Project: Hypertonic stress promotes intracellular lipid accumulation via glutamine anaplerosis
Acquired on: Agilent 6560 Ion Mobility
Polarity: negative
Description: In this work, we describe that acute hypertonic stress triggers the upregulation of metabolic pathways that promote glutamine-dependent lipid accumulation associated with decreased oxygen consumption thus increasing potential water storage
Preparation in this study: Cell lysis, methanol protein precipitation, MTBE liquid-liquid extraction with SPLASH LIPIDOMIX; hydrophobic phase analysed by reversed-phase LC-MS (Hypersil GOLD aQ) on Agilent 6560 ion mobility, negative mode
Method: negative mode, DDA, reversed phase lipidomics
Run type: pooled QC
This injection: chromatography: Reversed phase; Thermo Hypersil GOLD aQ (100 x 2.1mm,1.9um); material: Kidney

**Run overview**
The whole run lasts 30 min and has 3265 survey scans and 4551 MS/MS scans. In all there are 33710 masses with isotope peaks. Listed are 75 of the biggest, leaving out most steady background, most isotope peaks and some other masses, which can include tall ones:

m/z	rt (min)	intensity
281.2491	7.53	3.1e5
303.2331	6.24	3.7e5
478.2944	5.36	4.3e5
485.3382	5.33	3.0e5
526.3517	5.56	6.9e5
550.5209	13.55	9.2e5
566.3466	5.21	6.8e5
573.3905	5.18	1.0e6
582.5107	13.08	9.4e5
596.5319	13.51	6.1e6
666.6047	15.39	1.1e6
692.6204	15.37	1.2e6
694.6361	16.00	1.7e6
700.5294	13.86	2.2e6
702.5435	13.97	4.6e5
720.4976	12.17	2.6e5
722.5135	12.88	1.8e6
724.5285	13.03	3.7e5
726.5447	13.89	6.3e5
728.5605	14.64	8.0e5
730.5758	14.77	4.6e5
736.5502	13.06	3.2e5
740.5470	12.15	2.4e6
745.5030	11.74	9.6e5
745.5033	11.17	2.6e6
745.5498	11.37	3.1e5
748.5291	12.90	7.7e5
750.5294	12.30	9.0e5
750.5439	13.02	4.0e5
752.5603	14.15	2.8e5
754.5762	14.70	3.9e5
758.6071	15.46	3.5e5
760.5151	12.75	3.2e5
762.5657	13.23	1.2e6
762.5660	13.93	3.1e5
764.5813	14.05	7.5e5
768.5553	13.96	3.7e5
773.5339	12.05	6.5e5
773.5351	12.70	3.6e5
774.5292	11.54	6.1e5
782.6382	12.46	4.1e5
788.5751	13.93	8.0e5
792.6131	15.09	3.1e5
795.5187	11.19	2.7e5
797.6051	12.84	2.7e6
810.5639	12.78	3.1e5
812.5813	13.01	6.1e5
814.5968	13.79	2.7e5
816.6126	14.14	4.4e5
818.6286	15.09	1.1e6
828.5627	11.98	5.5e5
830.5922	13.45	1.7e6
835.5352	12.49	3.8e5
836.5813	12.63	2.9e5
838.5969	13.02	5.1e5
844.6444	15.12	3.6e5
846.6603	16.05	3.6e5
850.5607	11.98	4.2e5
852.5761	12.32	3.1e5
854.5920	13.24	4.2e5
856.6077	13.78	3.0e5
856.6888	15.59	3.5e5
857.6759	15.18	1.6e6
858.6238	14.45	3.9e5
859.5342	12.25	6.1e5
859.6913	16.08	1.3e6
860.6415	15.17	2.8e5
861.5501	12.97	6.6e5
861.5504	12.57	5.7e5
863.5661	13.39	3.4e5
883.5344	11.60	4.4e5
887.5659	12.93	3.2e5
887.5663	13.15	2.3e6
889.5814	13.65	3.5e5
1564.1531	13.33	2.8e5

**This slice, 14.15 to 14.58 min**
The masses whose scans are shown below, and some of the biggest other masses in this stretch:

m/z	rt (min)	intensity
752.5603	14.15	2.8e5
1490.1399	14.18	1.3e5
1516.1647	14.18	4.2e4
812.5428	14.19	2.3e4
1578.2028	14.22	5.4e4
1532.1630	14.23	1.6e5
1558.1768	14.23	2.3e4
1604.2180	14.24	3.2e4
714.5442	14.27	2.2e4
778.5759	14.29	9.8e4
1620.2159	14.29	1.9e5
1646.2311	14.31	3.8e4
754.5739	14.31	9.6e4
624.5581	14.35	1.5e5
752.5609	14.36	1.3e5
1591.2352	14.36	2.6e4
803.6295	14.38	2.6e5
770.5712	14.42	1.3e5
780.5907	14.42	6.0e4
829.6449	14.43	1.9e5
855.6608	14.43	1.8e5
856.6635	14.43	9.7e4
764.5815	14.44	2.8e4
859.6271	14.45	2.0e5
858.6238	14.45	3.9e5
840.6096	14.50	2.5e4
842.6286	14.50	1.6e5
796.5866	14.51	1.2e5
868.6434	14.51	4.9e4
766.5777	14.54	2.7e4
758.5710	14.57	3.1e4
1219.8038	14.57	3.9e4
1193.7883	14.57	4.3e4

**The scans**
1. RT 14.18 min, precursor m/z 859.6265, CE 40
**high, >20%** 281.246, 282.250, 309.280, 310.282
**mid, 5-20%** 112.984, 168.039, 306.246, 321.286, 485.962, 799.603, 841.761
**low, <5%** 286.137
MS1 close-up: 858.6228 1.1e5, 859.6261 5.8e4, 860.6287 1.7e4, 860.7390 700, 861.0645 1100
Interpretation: Ion formula C47H89NO10P-; adduct and structure open. The selected precursor is its M+1 isotope peak.

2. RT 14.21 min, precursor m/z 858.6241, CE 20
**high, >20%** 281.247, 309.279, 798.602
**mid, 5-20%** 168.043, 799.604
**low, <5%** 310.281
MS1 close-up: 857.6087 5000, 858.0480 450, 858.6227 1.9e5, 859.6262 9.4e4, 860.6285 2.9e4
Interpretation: Fragments are those of a phosphatidylcholine. Mass fits PC 18:1_20:1, C46H88NO8P, as [M+HCOO]-.
Peak formulas, by exact mass: 798.602: C45H85NO8P-; 309.279: C20H37O2-; 281.247: C18H33O2-; 168.043: C4H11NO4P-

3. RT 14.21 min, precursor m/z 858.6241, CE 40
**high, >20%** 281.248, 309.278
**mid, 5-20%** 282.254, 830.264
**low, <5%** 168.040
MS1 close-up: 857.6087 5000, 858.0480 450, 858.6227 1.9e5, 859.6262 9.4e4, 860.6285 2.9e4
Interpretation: C47H89NO10P-; most likely C46H88NO8P as [M+HCOO]-. No structure assigned. Likely class: Glycerophospholipids. A better scan would help confirm this.
Peak formulas, by exact mass: 309.278: C20H37O2-; 281.248: C18H33O2-

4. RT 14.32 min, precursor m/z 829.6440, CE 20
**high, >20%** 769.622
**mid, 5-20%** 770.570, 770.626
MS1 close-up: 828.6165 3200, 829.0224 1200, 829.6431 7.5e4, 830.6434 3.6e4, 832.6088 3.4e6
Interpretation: [M+HCOO]- of SM 40:2;O2, C45H89N2O6P (rule-based lipid annotation). Sum composition; the individual chains are not resolved.
Peak formulas, by exact mass: 770.570: C43H81NO8P-; 769.622: C44H86N2O6P-

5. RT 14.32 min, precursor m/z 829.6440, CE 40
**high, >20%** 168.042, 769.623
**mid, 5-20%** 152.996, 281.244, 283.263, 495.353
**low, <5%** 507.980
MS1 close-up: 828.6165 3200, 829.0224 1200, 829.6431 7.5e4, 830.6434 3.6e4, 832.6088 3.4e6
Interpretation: sphingomyelin; SM 40:2;O2; C45H89N2O6P; [M+HCOO]-. Only the total of carbons and double bonds is known.
Peak formulas, by exact mass: 769.623: C44H86N2O6P-; 283.263: C18H35O2-; 168.042: C4H11NO4P-; 152.996: C3H6O5P-

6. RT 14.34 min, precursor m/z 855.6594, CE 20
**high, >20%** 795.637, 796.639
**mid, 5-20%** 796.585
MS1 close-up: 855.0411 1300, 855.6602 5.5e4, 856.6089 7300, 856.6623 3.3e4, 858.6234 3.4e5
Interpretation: [M+HCOO]- of SM 42:3;O2, C47H91N2O6P.
Peak formulas, by exact mass: 796.585: C45H83NO8P-; 795.637: C46H88N2O6P-

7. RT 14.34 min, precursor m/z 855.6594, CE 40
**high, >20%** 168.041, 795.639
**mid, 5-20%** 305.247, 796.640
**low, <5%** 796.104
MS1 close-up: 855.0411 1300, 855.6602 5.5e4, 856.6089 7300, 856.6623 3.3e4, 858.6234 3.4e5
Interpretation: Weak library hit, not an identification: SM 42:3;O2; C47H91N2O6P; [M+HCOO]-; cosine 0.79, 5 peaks. Formula: undetermined.

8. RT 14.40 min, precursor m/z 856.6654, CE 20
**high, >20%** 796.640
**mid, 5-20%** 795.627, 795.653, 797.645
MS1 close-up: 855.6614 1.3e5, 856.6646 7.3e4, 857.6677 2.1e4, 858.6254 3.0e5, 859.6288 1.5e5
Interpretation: Tentative composition C48H92N2O8P-. The selected precursor is its M+1 isotope peak.

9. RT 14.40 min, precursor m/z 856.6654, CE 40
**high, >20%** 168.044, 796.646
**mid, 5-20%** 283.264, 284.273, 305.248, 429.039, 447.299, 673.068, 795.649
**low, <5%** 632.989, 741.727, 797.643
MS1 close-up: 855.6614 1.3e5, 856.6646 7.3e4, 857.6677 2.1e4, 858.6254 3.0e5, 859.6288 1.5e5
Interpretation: Probably SM 42:3;O2, C47H91N2O6P, as [M+HCOO]-. The selected precursor is its M+1 isotope peak.

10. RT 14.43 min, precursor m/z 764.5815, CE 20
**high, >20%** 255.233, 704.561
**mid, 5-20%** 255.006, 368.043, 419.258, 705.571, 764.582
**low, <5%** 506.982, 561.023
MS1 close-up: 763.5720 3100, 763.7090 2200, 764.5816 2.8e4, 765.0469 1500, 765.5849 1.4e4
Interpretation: Ion formula C41H83NO9P-; adduct and structure open.

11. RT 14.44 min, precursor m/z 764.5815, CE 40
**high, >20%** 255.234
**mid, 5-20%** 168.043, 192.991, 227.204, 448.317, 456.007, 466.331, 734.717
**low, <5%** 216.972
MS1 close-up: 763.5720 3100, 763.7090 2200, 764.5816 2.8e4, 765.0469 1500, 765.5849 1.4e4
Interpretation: Ion formula C41H83NO9P-; adduct and structure open. A better scan would help confirm this.

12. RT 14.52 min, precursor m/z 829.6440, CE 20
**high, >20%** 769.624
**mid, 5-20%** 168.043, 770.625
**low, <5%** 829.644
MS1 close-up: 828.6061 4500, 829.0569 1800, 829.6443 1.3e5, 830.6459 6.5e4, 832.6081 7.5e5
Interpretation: Fragments are those of a sphingomyelin. Mass fits SM 40:2;O2, C45H89N2O6P, as [M+HCOO]-.
Peak formulas, by exact mass: 829.644: precursor; 168.043: C4H11NO4P-

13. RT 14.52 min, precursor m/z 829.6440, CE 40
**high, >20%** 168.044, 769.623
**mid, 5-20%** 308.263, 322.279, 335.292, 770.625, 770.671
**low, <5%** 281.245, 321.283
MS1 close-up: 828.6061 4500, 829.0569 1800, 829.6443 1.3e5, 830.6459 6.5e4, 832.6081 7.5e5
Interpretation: Probably SM 40:2;O2, C45H89N2O6P, as [M+HCOO]-.
Peak formulas, by exact mass: 769.623: C44H86N2O6P-; 335.292: C17H39N2O4-; 168.044: C11H6NO-

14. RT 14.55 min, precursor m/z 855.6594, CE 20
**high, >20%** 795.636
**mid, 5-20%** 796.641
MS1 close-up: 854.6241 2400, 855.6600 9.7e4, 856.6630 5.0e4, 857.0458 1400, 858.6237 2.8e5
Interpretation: Tentative composition C48H92N2O8P-.
Peak formulas, by exact mass: 795.636: C46H88N2O6P-

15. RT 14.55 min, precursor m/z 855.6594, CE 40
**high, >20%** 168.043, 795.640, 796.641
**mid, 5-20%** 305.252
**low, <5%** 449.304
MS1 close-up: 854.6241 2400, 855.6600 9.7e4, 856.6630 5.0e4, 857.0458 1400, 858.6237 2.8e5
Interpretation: Fragments are those of a sphingomyelin. Mass fits SM 42:3;O2, C47H91N2O6P, as [M+HCOO]-. Sum composition; the individual chains are not resolved.
Peak formulas, by exact mass: 168.043: C4H11NO4P-

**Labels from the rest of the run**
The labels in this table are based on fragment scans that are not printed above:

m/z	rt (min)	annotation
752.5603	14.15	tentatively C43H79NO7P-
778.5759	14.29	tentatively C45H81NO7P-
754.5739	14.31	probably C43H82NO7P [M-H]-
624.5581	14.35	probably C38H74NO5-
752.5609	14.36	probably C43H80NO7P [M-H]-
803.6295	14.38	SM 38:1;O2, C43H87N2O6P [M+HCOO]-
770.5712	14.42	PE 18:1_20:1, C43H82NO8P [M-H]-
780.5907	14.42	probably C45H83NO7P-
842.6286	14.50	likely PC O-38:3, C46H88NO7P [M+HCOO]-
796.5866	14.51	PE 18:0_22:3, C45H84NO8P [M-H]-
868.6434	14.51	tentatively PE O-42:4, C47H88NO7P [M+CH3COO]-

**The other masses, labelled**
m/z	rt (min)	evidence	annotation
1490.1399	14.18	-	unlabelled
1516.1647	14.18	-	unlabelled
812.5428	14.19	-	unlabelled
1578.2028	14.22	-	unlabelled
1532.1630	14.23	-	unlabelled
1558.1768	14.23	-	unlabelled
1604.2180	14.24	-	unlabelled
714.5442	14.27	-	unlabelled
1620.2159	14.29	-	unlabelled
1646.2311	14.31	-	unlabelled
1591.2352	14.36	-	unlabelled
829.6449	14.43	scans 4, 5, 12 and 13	SM 40:2;O2, C45H89N2O6P [M+HCOO]-
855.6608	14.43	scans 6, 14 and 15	SM 42:3;O2, C47H91N2O6P [M+HCOO]-
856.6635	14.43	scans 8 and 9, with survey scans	probably an isotope peak of 855.6608
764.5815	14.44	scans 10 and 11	probably C41H83NO9P-
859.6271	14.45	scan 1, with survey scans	probably an isotope peak of 858.6238
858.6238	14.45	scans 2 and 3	PC 18:1_20:1, C46H88NO8P [M+HCOO]-
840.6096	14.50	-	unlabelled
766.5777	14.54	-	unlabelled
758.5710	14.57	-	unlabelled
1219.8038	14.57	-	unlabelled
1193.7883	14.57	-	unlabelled